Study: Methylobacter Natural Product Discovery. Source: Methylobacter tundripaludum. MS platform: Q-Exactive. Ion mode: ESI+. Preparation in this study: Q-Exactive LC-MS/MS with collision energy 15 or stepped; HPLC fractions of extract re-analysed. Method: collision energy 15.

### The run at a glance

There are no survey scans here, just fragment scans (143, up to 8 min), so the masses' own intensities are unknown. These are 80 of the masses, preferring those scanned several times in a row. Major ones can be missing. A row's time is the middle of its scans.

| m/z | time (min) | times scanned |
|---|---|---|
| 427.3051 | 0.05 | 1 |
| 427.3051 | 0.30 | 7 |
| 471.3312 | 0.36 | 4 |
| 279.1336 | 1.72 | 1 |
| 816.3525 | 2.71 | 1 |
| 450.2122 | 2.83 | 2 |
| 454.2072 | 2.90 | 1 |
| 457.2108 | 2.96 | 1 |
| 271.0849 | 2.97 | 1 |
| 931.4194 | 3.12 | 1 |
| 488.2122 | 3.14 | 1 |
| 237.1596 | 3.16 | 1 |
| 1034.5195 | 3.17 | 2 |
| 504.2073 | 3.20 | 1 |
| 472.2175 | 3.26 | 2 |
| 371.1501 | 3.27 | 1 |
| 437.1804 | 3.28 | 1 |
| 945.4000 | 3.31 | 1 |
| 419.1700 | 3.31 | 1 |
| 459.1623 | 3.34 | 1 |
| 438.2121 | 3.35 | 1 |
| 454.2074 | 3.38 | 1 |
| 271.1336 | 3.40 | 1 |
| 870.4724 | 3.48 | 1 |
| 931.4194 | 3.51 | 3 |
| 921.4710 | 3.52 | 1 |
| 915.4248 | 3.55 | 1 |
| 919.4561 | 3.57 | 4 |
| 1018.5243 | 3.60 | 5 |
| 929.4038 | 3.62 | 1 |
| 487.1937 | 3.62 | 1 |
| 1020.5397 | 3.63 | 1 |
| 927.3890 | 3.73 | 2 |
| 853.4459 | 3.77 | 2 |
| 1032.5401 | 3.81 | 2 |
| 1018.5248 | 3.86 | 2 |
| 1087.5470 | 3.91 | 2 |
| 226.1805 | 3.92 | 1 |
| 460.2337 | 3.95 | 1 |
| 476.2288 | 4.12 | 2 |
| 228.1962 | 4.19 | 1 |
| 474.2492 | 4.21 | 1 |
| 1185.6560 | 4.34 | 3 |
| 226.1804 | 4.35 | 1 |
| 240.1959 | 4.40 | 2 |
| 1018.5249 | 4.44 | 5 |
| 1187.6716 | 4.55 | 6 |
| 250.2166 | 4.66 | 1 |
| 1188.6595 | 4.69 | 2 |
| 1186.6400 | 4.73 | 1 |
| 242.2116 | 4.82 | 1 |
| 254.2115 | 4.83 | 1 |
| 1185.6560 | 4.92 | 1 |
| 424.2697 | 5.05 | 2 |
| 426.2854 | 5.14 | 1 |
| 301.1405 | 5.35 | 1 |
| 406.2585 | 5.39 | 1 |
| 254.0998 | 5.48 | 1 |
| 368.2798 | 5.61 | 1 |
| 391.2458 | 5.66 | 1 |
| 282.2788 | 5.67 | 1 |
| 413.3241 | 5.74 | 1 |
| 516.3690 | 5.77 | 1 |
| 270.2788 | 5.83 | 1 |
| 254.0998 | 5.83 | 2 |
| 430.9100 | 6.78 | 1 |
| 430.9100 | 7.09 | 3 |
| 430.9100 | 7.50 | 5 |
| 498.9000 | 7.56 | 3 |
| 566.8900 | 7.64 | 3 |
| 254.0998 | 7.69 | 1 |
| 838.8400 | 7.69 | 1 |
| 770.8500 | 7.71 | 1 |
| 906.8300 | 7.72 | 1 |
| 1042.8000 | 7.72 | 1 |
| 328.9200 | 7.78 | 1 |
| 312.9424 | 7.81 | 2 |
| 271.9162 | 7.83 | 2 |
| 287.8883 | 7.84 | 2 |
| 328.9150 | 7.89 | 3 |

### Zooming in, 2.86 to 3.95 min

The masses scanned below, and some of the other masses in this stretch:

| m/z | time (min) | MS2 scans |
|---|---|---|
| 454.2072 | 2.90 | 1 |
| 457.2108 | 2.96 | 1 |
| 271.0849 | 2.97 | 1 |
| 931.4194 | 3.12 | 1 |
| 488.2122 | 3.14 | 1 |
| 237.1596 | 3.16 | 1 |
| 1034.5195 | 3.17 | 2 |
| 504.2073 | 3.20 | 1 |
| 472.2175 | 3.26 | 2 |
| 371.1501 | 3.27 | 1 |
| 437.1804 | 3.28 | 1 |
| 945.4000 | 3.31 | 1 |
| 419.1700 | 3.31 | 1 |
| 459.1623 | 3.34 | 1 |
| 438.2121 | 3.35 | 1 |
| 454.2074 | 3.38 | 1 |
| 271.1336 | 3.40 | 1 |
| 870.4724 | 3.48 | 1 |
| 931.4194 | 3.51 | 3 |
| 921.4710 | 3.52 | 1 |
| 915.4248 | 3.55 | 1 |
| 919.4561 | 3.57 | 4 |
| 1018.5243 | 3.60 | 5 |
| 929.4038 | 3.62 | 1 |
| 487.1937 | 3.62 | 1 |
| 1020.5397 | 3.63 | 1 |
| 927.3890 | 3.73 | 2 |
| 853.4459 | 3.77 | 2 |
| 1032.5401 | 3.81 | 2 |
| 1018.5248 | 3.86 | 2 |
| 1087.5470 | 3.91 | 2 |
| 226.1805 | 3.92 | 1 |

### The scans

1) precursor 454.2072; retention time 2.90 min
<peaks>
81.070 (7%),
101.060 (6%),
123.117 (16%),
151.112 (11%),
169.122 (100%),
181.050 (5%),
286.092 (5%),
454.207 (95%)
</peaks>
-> C22H32NO9+; most likely C22H28O9 as [M+NH4]+. No structure assigned. (p = 0.90).
Annotated peaks: 454.207 C22H32NO9+ precursor | 286.092 C12H16NO7+ | 181.050 C9H9O4+ | 169.122 C10H17O2+ | 151.112 C10H15O+ | 123.117 C9H15+ | 101.060 C5H9O2+ | 81.070 C6H9+

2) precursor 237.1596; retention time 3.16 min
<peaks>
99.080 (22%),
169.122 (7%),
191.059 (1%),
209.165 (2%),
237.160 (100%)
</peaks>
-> The ion is C13H21N2O2+. (p = 0.98).
Annotated peaks: 237.160 C13H21N2O2+ precursor | 209.165 C12H21N2O+ (CO lost) | 169.122 C10H17O2+ (C3H4N2 lost) | 99.080 C6H11O+

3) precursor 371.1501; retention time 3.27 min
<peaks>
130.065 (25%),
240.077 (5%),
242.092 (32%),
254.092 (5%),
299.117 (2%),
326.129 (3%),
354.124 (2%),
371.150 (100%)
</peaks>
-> C22H19N4O2+; most likely C22H18N4O2 as [M+H]+. No structure assigned. (p = 0.98). Class: Indoles and derivatives.
Possible structures for C22H18N4O2 [M+H]+ (probability): OC1=NC(Cc2c[nH]c3ccccc23)C(O)=NC1=Cc1c[nH]c2ccccc12 (in silico) (13%) | Scequinadoline J, CC=C1NC(=O)C(Cc2c[nH]c3ccccc23)n2c1nc1ccccc1c2=O (3%) | O=C1NC(Cc2cc3ccccc3[nH]2)C(=O)NC1=Cc1c[nH]c2ccccc12 (in silico) (3%) | not listed (81%)
Annotated peaks: 371.150 C22H19N4O2+ precursor | 354.124 C22H16N3O2+ (NH3 lost) | 326.129 C21H16N3O+ (CH3NO lost) | 299.117 C20H15N2O+ (C2H4N2O lost) | 254.092 C14H12N3O2+ | 242.092 C13H12N3O2+ | 240.077 C13H10N3O2+ | 130.065 C9H8N+

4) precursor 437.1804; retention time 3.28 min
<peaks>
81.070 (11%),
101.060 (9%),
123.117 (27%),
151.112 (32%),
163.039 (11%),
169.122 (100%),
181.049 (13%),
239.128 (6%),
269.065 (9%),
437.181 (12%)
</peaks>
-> Tentative composition C22H29O9+. (p = 0.53).
Annotated peaks: 437.181 C22H29O9+ precursor | 269.065 C12H13O7+ | 239.128 C13H19O4+ | 181.049 C9H9O4+ | 169.122 C10H17O2+ | 163.039 C9H7O3+ | 151.112 C10H15O+ | 123.117 C9H15+ | 101.060 C5H9O2+ | 81.070 C6H9+

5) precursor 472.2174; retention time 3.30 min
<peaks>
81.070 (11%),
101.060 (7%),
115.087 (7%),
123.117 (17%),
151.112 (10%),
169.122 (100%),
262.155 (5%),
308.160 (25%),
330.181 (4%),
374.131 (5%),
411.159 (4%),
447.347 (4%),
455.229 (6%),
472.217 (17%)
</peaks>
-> C22H34NO10+; most likely C22H30O10 as [M+NH4]+. No structure assigned. Another ion of the same compound would help confirm this. (p = 0.84).
Annotated peaks: 472.217 C22H34NO10+ precursor | 169.122 C10H17O2+ | 151.112 C10H15O+ | 123.117 C9H15+ | 101.060 C5H9O2+ | 81.070 C6H9+

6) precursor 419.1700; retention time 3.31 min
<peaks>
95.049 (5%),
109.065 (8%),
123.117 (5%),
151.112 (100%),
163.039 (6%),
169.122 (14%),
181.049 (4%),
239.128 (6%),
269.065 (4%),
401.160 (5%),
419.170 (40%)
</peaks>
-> Comes out with scan 5, and the two masses fit one molecule, C22H30O10, as [M+NH4]+ there and [M+H-2H2O]+ here. That would make the ion C22H27O8+.
Annotated peaks: 419.170 C22H27O8+ precursor | 401.160 C22H25O7+ (H2O lost) | 269.065 C12H13O7+ | 239.128 C13H19O4+ | 181.049 C9H9O4+ | 169.122 C10H17O2+ | 163.039 C9H7O3+ | 151.112 C10H15O+ | 123.117 C9H15+ | 109.065 C7H9O+ | 95.049 C6H7O+

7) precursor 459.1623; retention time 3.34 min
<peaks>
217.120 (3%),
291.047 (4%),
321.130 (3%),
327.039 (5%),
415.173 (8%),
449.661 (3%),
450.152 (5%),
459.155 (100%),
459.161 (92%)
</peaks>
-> Tentative composition C22H28NaO9+. (p = 0.51).
Annotated peaks: 459.161 C22H28NaO9+ precursor | 415.173 C21H28NaO7+ (CO2 lost) | 321.130 C15H22NaO6+ | 291.047 C12H12NaO7+ | 217.120 C12H18NaO2+

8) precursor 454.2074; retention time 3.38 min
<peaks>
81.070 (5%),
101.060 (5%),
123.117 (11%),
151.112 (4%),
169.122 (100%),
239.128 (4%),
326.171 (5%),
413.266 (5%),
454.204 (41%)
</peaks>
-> C22H32NO9+; most likely C22H28O9 as [M+NH4]+. No structure assigned. (p = 0.87).
Annotated peaks: 454.204 C22H32NO9+ precursor | 239.128 C13H19O4+ | 169.122 C10H17O2+ | 151.112 C10H15O+ | 123.117 C9H15+ | 101.060 C5H9O2+ | 81.070 C6H9+

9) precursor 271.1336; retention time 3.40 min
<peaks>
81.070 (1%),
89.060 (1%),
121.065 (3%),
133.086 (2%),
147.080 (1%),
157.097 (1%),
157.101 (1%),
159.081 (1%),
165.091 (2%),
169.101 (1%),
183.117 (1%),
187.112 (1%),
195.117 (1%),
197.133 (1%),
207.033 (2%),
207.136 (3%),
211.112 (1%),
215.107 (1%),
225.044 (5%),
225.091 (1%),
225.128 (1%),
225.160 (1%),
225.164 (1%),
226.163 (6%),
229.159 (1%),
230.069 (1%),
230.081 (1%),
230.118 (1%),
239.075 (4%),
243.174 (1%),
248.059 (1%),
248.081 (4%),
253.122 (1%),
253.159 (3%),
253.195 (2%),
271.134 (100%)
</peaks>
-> Neutral losses: CH2O2 to 225.128, C2H6O to 225.091, C2H4O2 to 211.112, C2H2O3 to 197.133. Fragments with one fitting formula: 169.101 C13H13+, 157.101 C12H13+, 133.086 C6H13O3+, 121.065 C8H9O+, 89.060 C4H9O2+, 81.070 C6H9+. Commonly read as 133.086 (polyethylene glycol unit), 89.060 (polyethylene glycol unit), though other structures fit. No formula scored well. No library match.

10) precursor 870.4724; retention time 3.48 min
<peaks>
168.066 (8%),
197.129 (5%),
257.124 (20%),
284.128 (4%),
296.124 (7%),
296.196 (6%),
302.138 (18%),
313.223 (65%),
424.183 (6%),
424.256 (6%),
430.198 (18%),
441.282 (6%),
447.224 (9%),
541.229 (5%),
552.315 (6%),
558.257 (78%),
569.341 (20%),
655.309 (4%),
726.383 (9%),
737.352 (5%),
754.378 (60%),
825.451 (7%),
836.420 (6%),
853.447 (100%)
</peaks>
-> Neutral losses: NH3 to 853.447. Fragments with one fitting formula: 168.066 C8H10NO3+. No formula scored well. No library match.

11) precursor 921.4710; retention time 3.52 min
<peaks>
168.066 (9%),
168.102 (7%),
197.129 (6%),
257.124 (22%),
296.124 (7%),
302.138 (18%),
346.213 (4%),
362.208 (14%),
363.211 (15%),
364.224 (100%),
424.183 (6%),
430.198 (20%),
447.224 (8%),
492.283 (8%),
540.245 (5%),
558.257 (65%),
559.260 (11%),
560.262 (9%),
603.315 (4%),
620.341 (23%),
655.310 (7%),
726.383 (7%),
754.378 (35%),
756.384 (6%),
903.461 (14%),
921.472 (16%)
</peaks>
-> C46H65N8O12+; most likely C46H64N8O12 as [M+H]+. No structure assigned. (p = 0.78).
Annotated peaks: 921.472 C46H65N8O12+ precursor | 903.461 C46H63N8O11+ (H2O lost) | 346.213 C19H28N3O3+ | 302.138 C17H20NO4+ | 296.124 C13H18N3O5+ | 197.129 C10H17N2O2+ | 168.102 C9H14NO2+ | 168.066 C8H10NO3+

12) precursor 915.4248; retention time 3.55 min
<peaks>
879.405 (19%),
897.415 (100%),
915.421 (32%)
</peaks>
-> C46H59N8O12+; most likely C46H58N8O12 as [M+H]+. No structure assigned. (p = 0.72).
Possible structures for C46H58N8O12 [M+H]+ (probability): CC(C=Cc1ccccc1)=CC=CC(C)C(O)C(O)C1NC(=O)CC(O)CNC(=O)CNC(=O)C(Cc2c[nH]c3ccccc23)NC(=O)CN(C)C(=O)CC2(O)NC(=O)CC2NC(=O)C1O (15%) | not listed (85%)
Annotated peaks: 915.421 C46H59N8O12+ precursor | 897.415 C46H57N8O11+ (H2O lost) | 879.405 C46H55N8O10+ (2 H2O lost)

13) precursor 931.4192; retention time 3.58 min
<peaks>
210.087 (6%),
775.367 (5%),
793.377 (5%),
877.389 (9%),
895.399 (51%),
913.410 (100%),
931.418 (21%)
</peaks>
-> C46H59N8O13+; most likely C46H58N8O13 as [M+H]+. No structure assigned. A better scan would help confirm this. (p = 0.72).
Annotated peaks: 931.418 C46H59N8O13+ precursor | 913.410 C46H57N8O12+ (H2O lost) | 895.399 C46H55N8O11+ (2 H2O lost) | 877.389 C46H53N8O10+ (3 H2O lost) | 210.087 C9H12N3O3+

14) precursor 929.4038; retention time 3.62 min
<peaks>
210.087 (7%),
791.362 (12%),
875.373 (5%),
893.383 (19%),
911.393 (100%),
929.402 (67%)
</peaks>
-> C46H57N8O13+; most likely C46H56N8O13 as [M+H]+. No structure assigned. A better scan would help confirm this. (p = 0.76).
Annotated peaks: 929.402 C46H57N8O13+ precursor | 911.393 C46H55N8O12+ (H2O lost) | 893.383 C46H53N8O11+ (2 H2O lost) | 875.373 C46H51N8O10+ (3 H2O lost) | 210.087 C9H12N3O3+

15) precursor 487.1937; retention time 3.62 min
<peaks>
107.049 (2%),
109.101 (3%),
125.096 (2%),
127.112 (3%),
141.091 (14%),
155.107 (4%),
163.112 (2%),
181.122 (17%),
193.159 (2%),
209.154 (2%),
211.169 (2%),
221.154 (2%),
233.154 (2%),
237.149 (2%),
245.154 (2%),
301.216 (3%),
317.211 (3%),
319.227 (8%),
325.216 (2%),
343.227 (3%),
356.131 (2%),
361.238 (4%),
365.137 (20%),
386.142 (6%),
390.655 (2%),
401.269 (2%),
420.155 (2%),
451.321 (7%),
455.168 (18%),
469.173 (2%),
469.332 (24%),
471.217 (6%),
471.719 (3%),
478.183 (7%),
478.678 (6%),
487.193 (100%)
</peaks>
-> Tentative composition C24H32NaO9+. (p = 0.58).
Annotated peaks: 487.193 C24H32NaO9+ precursor | 455.168 C23H28NaO8+ (CH4O lost) | 325.216 C22H29O2+ | 319.227 C20H31O3+ | 317.211 C20H29O3+ | 301.216 C20H29O2+ | 245.154 C16H21O2+ | 237.149 C14H21O3+ | 233.154 C15H21O2+ | 221.154 C14H21O2+ | 211.169 C13H23O2+ | 209.154 C13H21O2+ | 193.159 C13H21O+ | 181.122 C11H17O2+ | 163.112 C11H15O+ | 155.107 C9H15O2+ | 141.091 C8H13O2+ | 127.112 C8H15O+ | 125.096 C8H13O+ | 109.101 C8H13+ | 107.049 C7H7O+

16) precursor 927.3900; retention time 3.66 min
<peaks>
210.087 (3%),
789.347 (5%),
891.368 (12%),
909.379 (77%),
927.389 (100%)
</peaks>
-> Neutral losses: H2O to 909.379, 2 H2O to 891.368. No formula scored well. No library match.

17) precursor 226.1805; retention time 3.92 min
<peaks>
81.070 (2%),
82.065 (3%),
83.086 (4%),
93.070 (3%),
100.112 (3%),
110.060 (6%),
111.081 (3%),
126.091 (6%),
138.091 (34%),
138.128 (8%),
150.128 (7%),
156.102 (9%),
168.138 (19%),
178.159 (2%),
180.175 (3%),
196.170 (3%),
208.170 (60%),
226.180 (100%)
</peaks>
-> The ion is C13H24NO2+. (p = 0.99).
Annotated peaks: 226.180 C13H24NO2+ precursor | 208.170 C13H22NO+ (H2O lost) | 196.170 C12H22NO+ (CH2O lost) | 180.175 C12H22N+ (CH2O2 lost) | 178.159 C12H20N+ (CH4O2 lost) | 168.138 C10H18NO+ (C3H6O lost) | 156.102 C8H14NO2+ (C5H10 lost) | 150.128 C10H16N+ (C3H8O2 lost) | 138.128 C9H16N+ (C4H8O2 lost) | 138.091 C8H12NO+ (C5H12O lost) | 126.091 C7H12NO+ | 111.081 C7H11O+ | 110.060 C6H8NO+ | 100.112 C6H14N+ | 93.070 C7H9+ | 83.086 C6H11+ | 82.065 C5H8N+ | 81.070 C6H9+

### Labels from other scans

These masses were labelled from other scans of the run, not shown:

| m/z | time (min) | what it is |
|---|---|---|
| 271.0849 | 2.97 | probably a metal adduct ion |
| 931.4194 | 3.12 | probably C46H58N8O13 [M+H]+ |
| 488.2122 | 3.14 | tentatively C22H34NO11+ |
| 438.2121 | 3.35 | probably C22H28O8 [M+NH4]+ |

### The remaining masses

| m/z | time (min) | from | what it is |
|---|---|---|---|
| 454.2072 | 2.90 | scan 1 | probably C22H28O9 [M+NH4]+ |
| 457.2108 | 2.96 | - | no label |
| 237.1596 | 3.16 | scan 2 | C13H21N2O2+ |
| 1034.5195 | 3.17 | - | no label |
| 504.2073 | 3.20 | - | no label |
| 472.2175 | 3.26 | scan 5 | probably C22H30O10 [M+NH4]+ |
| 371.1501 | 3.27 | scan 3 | probably C22H18N4O2 [M+H]+ |
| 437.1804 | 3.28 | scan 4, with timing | probably [M+H-H2O]+ of the molecule that gives 472.2175 (C22H30O10) |
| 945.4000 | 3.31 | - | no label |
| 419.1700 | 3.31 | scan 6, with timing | probably [M+H-2H2O]+ of the molecule that gives 472.2175 (C22H30O10) |
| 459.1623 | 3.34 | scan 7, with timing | probably [M+Na]+ of the molecule that gives 454.2074 (C22H28O9) |
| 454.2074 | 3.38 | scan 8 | probably C22H28O9 [M+NH4]+ |
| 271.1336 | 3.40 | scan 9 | no label |
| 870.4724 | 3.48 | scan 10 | no label |
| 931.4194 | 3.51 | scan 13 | probably C46H58N8O13 [M+H]+ |
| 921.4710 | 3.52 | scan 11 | probably C46H64N8O12 [M+H]+ |
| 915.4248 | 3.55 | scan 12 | probably C46H58N8O12 [M+H]+ |
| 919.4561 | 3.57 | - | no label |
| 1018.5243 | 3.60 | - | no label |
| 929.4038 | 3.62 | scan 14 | probably C46H56N8O13 [M+H]+ |
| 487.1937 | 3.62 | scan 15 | tentatively C24H32NaO9+ |
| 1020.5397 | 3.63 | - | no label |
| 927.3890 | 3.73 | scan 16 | no label |
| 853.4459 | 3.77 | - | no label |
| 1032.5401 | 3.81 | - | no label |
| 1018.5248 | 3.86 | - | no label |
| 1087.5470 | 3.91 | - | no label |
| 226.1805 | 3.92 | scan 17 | C13H24NO2+ |

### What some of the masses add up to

- At 3.26 min, 3 masses probably come from one molecule, C22H30O10: 472.2175 [M+NH4]+, 437.1804 [M+H-H2O]+ and 419.1700 [M+H-2H2O]+.
- At 3.38 min, 2 masses probably come from one molecule, C22H28O9: 454.2074 [M+NH4]+ and 459.1623 [M+Na]+.